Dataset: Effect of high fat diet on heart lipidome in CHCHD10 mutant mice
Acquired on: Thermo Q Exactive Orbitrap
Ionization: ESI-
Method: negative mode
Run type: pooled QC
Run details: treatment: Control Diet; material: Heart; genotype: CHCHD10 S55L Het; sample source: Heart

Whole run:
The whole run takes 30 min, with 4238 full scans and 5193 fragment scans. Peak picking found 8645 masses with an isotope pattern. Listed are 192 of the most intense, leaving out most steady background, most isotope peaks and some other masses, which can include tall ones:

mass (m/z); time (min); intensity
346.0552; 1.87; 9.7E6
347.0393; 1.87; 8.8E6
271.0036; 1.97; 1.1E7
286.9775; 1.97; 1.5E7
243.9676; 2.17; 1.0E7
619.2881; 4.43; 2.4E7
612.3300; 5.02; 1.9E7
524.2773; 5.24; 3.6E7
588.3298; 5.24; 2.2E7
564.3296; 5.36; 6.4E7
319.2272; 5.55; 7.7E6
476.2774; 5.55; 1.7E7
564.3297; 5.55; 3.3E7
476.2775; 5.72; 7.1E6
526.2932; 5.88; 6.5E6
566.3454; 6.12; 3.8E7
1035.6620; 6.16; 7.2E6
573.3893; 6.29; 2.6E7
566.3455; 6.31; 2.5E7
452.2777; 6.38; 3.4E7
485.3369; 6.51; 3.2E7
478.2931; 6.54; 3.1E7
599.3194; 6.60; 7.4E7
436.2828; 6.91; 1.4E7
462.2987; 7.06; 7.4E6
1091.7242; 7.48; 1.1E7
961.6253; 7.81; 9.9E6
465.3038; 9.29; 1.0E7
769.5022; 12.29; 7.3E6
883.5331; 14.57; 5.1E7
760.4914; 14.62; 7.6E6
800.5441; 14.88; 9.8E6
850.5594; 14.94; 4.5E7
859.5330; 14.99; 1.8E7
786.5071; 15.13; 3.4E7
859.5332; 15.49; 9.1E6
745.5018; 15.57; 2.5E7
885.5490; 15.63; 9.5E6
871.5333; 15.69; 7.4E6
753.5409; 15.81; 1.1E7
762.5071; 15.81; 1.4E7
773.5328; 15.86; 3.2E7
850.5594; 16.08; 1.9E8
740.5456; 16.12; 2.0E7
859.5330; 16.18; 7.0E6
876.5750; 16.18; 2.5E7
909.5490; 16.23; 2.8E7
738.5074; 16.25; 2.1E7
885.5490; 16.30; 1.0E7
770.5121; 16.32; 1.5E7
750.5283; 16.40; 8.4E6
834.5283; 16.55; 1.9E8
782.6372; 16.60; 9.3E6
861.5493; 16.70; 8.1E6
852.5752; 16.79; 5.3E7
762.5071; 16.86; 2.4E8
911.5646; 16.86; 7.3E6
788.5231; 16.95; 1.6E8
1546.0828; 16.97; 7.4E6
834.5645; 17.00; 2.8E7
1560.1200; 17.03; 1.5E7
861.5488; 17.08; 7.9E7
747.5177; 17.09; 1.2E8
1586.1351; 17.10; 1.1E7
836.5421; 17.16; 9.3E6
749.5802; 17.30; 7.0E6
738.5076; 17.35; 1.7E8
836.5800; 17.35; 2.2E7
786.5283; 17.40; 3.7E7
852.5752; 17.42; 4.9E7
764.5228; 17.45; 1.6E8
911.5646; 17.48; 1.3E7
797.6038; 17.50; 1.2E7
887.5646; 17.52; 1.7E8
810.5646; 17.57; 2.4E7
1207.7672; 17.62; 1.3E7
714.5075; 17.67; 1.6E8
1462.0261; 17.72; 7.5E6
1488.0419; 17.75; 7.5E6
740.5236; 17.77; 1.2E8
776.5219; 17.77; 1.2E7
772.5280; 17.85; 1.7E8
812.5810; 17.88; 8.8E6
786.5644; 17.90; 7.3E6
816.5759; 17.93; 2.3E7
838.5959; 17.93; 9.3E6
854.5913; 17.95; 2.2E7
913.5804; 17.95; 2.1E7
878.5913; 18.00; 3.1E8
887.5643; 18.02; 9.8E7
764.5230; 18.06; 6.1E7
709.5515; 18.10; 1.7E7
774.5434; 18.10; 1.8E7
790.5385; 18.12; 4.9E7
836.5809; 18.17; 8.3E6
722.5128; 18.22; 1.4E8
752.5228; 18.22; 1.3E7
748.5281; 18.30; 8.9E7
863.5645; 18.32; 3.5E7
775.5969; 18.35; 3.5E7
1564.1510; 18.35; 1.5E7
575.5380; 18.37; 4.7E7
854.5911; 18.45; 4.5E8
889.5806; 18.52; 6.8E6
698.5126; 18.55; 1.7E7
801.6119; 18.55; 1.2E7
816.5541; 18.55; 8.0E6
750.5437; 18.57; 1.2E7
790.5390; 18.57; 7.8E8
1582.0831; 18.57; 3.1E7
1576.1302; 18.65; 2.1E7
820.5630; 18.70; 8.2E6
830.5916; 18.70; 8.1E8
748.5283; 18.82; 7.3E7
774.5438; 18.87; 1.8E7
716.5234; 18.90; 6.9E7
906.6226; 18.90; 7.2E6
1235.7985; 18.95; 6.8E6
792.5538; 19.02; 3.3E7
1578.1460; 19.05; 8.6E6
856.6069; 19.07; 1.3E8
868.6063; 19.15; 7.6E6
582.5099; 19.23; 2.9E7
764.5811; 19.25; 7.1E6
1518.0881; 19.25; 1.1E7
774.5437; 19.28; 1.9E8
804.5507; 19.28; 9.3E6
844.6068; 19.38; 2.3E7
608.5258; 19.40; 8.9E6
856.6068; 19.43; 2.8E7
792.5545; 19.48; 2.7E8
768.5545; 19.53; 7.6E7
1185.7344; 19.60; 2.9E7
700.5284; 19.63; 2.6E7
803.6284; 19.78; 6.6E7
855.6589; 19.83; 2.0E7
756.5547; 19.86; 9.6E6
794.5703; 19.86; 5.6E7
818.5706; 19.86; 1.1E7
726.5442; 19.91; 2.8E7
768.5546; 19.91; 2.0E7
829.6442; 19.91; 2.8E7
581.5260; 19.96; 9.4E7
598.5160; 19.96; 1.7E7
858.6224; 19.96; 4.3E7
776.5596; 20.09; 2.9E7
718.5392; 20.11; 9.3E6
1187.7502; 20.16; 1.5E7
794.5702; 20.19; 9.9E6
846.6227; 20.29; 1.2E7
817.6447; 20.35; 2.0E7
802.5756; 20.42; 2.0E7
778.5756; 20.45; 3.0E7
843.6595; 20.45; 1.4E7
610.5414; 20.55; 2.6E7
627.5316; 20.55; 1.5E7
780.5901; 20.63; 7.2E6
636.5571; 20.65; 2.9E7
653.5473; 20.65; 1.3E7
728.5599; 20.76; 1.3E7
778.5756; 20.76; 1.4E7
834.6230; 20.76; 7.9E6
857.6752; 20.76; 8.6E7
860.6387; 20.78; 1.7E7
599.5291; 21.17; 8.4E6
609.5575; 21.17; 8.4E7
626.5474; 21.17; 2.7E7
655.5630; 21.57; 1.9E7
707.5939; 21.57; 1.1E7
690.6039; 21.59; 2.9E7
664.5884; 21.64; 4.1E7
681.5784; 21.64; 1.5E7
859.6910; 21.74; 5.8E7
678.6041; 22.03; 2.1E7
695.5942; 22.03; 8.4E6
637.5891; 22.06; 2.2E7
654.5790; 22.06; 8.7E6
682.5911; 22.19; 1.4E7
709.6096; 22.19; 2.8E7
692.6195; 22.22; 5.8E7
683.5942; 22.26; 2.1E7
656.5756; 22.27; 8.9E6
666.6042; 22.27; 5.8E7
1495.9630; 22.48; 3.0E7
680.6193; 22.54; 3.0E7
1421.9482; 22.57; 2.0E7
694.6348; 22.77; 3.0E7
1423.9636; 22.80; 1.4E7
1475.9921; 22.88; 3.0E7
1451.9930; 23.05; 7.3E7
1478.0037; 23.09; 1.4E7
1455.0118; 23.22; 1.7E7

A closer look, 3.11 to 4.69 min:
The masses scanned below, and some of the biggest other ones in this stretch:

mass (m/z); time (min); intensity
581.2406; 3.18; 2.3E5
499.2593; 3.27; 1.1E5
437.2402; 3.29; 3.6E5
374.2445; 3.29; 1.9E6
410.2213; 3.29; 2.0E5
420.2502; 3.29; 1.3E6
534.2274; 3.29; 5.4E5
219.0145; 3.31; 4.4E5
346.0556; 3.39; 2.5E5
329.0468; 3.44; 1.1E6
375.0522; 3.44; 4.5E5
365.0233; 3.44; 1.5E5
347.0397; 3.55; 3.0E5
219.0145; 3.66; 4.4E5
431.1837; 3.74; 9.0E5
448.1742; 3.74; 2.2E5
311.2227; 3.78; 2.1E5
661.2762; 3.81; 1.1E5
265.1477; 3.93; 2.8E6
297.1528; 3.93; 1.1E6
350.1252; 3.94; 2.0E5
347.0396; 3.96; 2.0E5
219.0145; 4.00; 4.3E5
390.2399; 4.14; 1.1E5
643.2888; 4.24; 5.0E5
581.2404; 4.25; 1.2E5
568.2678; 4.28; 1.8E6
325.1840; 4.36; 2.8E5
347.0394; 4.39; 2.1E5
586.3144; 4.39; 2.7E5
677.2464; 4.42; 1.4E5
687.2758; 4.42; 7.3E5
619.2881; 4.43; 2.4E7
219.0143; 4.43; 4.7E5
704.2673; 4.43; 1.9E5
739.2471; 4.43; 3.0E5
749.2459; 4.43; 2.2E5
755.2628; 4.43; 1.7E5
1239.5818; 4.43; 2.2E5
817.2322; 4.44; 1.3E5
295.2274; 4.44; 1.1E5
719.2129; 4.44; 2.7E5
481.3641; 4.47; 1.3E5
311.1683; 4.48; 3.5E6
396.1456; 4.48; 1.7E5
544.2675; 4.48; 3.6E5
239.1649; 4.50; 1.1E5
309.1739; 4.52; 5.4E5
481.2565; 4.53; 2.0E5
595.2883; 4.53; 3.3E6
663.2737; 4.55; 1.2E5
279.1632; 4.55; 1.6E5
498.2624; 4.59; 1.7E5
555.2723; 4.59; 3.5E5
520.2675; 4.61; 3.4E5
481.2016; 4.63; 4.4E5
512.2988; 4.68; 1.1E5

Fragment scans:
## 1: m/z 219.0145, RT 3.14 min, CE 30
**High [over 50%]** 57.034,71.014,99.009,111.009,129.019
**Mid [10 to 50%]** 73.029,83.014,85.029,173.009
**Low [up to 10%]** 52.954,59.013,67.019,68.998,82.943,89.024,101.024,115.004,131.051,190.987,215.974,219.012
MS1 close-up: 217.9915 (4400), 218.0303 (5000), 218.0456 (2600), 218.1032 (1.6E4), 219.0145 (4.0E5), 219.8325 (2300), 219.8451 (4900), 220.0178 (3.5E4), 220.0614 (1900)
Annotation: Ion formula C7H7O8-; adduct and structure open.

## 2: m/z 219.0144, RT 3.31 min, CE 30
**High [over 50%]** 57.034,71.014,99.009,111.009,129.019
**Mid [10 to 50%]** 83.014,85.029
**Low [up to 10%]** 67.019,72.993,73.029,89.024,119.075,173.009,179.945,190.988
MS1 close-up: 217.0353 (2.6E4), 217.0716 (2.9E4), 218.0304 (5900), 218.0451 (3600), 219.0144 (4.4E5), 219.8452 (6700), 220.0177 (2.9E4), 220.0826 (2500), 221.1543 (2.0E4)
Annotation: Fragments: 129.019 C5H5O4-, 111.009 C5H3O3-, 71.014 C3H3O2-. Ion formula C7H7O8-; adduct and structure open.

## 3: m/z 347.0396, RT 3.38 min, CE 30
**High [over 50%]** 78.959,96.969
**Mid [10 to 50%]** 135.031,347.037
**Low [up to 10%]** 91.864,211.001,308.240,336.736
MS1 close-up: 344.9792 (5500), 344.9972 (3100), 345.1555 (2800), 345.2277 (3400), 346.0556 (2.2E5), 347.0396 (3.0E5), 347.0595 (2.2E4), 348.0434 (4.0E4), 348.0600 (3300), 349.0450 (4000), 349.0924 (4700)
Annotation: Inosine-5'-monophosphate, O=c1nc[nH]c2c1ncn2C1OC(COP(=O)(O)O)C(O)C1O; C10H13N4O8P, [M-H]-. No standard was run.
Structure candidates for C10H13N4O8P [M-H]-, most likely first: 0.91 Inosine-5'-monophosphate, O=c1nc[nH]c2c1ncn2C1OC(COP(=O)(O)O)C(O)C1O; 0.09 something else

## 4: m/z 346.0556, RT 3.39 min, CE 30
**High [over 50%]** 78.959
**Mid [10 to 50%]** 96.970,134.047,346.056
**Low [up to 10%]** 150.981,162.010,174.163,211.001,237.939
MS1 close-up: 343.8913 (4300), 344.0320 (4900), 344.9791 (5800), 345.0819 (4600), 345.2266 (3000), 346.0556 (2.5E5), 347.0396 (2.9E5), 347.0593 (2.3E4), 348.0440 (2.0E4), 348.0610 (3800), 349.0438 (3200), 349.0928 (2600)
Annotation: [M-H]- of adenosine 5'-monophosphate (C10H14N5O7P); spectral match. Nc1ncnc2c1ncn2C1OC(COP(=O)(O)O)C(O)C1O The isomer 3'-AMP (Nc1ncnc2c1ncn2C1OC(CO)C(OP(=O)(O)O)C1O) fits about as well.

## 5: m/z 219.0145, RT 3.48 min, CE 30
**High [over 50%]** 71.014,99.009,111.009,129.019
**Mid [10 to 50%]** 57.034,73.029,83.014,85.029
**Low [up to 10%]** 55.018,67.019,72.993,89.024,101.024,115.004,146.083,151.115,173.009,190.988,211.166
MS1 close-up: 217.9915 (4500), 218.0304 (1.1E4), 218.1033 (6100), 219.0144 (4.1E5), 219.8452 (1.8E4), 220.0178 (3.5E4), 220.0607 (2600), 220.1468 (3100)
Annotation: Ion formula C7H7O8-; adduct and structure open.

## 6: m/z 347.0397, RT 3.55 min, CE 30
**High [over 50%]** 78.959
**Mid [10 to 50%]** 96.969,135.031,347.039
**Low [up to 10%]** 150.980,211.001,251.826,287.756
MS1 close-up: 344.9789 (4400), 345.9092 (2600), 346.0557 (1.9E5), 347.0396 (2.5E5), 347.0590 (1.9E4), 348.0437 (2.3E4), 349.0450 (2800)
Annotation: Fragments: 96.969 H2O4P-, 78.959 O3P-. Level 2: Inosine-5'-monophosphate | C10H13N4O8P | [M-H]- | O=c1[nH]cnc2c1ncn2C1OC(COP(=O)(O)O)C(O)C1O

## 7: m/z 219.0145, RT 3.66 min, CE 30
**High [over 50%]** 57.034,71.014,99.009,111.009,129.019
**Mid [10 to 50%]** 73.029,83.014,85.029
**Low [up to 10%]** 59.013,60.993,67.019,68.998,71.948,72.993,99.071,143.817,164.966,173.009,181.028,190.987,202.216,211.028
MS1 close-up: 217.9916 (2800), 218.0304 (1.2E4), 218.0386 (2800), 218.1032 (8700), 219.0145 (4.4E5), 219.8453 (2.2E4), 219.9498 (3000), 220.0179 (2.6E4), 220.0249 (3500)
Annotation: Ion formula C7H7O8-; adduct and structure open.

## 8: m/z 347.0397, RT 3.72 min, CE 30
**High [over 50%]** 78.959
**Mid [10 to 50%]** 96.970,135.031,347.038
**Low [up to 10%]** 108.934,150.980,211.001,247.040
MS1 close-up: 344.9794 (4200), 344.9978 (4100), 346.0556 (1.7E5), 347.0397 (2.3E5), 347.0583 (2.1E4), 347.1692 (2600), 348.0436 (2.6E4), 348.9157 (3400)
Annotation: [M-H]- of Inosine-5'-monophosphate (C10H13N4O8P); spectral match. O=c1[nH]cnc2c1ncn2C1OC(COP(=O)(O)O)C(O)C1O

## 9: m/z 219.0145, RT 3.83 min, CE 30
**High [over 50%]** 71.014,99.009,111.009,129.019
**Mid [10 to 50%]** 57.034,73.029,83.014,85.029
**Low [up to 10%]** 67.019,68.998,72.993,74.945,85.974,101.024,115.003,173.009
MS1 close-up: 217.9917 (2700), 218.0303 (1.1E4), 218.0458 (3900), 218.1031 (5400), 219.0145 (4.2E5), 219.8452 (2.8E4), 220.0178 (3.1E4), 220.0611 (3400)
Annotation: Ion formula C7H7O8-; adduct and structure open.

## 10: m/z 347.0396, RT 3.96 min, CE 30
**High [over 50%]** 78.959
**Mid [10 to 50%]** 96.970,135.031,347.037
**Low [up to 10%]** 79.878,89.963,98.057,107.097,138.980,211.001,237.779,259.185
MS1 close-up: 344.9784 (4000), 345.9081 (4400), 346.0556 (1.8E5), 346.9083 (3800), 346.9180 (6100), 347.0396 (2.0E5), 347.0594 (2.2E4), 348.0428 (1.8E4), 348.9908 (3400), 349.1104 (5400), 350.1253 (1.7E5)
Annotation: C10H13N4O8P, seen as [M-H]-. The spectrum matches Inosine-5'-monophosphate, O=c1[nH]cnc2c1ncn2C1OC(COP(=O)(O)O)C(O)C1O (MSI level 2).

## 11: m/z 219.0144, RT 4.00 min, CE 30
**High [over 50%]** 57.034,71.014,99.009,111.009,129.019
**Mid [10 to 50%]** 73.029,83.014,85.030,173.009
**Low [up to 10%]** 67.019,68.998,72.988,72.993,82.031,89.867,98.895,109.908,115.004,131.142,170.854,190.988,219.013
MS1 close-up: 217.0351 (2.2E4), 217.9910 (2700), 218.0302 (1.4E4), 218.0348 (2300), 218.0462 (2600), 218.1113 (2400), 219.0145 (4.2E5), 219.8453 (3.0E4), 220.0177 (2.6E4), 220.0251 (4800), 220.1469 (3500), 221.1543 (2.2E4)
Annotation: Assigned ions: 129.019 C5H5O4-, 111.009 C5H3O3-, 99.009 C4H3O3-, 85.030 C4H5O2-, 71.014 C3H3O2-, 57.034 C3H5O-. Ion formula C7H7O8-; adduct and structure open.

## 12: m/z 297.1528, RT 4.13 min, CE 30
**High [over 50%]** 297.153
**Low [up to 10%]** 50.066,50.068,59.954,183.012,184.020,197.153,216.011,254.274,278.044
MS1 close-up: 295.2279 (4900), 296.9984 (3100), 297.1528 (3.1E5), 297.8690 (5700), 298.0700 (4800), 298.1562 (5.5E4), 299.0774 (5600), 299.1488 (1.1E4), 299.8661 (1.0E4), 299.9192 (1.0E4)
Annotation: Likely metal adduct ion.

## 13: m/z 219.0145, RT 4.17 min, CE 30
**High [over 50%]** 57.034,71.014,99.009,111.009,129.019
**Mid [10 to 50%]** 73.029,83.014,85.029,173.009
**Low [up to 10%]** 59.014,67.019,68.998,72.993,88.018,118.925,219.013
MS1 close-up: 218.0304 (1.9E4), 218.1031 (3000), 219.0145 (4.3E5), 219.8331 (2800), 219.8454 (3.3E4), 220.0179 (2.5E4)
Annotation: Peaks explained: 129.019 C5H5O4-, 111.009 C5H3O3-. Ion formula C7H7O8-; adduct and structure open.

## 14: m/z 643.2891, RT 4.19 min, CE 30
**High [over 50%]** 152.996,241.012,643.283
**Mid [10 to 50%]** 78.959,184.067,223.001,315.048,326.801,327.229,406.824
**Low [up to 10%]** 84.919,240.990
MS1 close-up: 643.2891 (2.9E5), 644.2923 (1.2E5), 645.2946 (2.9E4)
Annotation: C31H49O12P, [M-H]-: LPI 22:6 or an isomer (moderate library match).

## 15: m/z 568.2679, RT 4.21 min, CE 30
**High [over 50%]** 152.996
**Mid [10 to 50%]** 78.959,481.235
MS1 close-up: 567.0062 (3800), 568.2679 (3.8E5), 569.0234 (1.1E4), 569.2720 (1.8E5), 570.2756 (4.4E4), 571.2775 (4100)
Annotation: A weak lead: LPS 22:6, C28H44NO9P, [M-H]-.

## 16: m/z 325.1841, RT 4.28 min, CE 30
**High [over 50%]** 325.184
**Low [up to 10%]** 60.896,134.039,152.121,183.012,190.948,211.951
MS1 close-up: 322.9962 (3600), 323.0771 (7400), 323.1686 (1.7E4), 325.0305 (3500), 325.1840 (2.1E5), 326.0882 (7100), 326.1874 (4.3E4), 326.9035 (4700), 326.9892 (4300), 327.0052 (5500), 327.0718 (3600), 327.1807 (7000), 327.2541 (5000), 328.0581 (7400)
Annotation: Ion C18H29O3S-, likely [M-H]- of C18H30O3S; structure open.
Structure candidates for C18H30O3S [M-H]-, most likely first: 0.29 2-dodecylbenzenesulfonic acid, CCCCCCCCCCCCc1ccccc1S(=O)(=O)O; 0.08 4-dodecan-3-ylbenzenesulfonic acid, CCCCCCCCCC(CC)c1ccc(S(=O)(=O)O)cc1; 0.04 Dodecylbenzenesulfonic acid, CCCCCCCCCCCCc1ccc(S(=O)(=O)O)cc1; 0.59 something else

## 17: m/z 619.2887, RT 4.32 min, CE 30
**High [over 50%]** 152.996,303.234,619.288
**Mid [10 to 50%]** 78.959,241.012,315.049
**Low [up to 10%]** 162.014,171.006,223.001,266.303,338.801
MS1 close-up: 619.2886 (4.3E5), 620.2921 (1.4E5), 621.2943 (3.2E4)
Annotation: Assigned ions: 303.234 C20H31O2-, 241.012 C6H10O8P-, 152.996 C3H6O5P-. lysophosphatidylinositol; LPI 20:4; C29H49O12P; [M-H]-.

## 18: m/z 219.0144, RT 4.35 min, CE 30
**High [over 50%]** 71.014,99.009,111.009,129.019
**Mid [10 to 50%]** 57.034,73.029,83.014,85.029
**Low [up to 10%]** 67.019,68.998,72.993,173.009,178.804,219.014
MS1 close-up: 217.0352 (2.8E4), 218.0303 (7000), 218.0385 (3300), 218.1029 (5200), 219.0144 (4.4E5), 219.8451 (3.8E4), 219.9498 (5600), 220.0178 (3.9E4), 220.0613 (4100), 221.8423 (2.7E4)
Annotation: Ion formula C7H7O8-; adduct and structure open.

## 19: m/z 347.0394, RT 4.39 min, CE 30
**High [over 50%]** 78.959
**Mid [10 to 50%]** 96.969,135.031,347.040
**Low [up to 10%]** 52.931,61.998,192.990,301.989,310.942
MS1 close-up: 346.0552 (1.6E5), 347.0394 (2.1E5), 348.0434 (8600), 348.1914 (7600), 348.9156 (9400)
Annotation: Inosine-5'-monophosphate, O=c1nc[nH]c2c1ncn2C1OC(COP(=O)(O)O)C(O)C1O; C10H13N4O8P, [M-H]-. No standard was run.
Structure candidates for C10H13N4O8P [M-H]-, most likely first: 0.90 Inosine-5'-monophosphate, O=c1nc[nH]c2c1ncn2C1OC(COP(=O)(O)O)C(O)C1O; 0.10 something else

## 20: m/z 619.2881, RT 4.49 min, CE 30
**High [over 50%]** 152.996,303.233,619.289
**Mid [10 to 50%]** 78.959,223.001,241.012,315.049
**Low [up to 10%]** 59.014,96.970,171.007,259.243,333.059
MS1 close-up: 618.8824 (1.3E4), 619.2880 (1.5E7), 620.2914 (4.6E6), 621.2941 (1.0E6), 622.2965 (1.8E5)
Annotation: Fragment formulas: 303.233 C20H31O2-, 152.996 C3H6O5P-. Lipid: LPI 20:4 (C29H49O12P, [M-H]-). The chain is known only by its carbons and double bonds.

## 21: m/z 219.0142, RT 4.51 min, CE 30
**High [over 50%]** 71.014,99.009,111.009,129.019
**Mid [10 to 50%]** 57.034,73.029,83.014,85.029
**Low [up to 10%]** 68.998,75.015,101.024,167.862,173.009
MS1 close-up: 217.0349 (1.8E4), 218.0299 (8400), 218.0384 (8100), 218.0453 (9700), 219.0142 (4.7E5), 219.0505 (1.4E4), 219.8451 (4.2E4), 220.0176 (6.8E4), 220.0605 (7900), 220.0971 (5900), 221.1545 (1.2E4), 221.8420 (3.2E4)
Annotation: Ion formula C7H7O8-; adduct and structure open.

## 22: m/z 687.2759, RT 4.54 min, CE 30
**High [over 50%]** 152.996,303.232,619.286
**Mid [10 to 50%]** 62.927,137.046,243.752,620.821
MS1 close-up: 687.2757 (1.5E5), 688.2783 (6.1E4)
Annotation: This mass peaks at the same time as that of scan 17, and the two masses fit one molecule, C29H49O12P, as [M-H]- there and [M-H+HCOONa]- here. A weak lead: LPI 20:4, C29H49O12P, [M-H+HCOONa]-. This ion alone may not settle the call.

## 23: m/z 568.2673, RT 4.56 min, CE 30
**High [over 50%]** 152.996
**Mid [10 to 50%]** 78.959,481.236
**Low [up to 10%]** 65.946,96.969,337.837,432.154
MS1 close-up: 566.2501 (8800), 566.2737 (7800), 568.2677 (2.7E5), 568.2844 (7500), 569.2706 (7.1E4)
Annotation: Peaks explained: 481.236 C25H38O7P-, 152.996 C3H6O5P-, 78.959 O3P-. Ion formula C28H43NO9P-; adduct and structure open.

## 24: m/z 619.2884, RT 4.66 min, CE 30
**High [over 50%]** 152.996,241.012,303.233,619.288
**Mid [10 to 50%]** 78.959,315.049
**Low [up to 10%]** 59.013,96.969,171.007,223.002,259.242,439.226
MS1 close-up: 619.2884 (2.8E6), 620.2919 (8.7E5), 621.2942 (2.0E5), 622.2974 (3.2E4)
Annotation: Lipid: LPI 20:4 (C29H49O12P, [M-H]-).

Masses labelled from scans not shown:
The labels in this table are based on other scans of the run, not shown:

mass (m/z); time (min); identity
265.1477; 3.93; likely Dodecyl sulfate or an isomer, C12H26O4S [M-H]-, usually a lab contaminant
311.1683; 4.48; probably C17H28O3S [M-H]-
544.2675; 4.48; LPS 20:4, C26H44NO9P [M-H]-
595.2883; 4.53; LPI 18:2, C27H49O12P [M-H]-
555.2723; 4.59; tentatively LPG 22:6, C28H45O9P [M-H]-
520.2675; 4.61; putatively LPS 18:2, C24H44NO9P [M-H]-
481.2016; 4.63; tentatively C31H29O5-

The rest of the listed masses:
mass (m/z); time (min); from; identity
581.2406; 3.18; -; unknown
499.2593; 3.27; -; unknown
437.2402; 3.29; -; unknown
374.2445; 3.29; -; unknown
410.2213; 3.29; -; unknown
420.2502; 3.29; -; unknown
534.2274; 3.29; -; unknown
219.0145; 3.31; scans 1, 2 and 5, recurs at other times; C7H7O8- (perhaps background, or a peak's tail)
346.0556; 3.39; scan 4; putatively adenosine 5'-monophosphate or an isomer, C10H14N5O7P [M-H]-
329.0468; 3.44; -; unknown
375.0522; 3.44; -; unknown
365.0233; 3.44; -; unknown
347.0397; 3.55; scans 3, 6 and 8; Inosine-5'-monophosphate, C10H13N4O8P [M-H]-
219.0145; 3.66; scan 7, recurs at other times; C7H7O8- (perhaps background, or a peak's tail)
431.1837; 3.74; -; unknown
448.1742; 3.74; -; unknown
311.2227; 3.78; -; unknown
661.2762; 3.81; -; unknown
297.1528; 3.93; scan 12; probably a metal adduct ion
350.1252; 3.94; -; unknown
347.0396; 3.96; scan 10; putatively Inosine-5'-monophosphate, C10H13N4O8P [M-H]-
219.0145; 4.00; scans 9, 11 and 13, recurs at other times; C7H7O8- (perhaps background, or a peak's tail)
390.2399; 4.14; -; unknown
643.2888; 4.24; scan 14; tentatively LPI 22:6 or an isomer, C31H49O12P [M-H]-
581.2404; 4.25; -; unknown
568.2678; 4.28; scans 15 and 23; tentatively LPS 22:6, C28H44NO9P [M-H]-
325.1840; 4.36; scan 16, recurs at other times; probably C18H30O3S [M-H]- (perhaps background, or a peak's tail)
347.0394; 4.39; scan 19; Inosine-5'-monophosphate, C10H13N4O8P [M-H]-
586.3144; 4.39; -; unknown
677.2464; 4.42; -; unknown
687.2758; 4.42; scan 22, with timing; probably [M-H+HCOONa]- of the molecule that gives 619.2881 (LPI 20:4)
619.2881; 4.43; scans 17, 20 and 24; LPI 20:4, C29H49O12P [M-H]-
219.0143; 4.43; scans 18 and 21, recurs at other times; C7H7O8- (perhaps background, or a peak's tail)
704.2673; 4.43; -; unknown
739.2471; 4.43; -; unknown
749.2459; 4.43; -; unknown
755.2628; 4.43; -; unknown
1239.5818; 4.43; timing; probably [2M-H]- of the molecule that gives 619.2881 (LPI 20:4)
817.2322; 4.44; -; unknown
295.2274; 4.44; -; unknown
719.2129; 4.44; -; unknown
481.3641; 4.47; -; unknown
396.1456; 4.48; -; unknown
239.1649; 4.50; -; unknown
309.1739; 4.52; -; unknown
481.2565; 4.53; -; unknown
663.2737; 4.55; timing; probably [M-H+HCOONa]- of the molecule that gives 595.2883 (LPI 18:2)
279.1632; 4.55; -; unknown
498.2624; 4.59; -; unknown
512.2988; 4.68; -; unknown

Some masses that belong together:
- At 4.43 min, 3 masses probably come from one molecule, LPI 20:4 (C29H49O12P): 619.2881 [M-H]-, 687.2758 [M-H+HCOONa]- and 1239.5818 [2M-H]-.
- At 4.53 min, 2 masses probably come from one molecule, LPI 18:2 (C27H49O12P): 595.2883 [M-H]- and 663.2737 [M-H+HCOONa]-.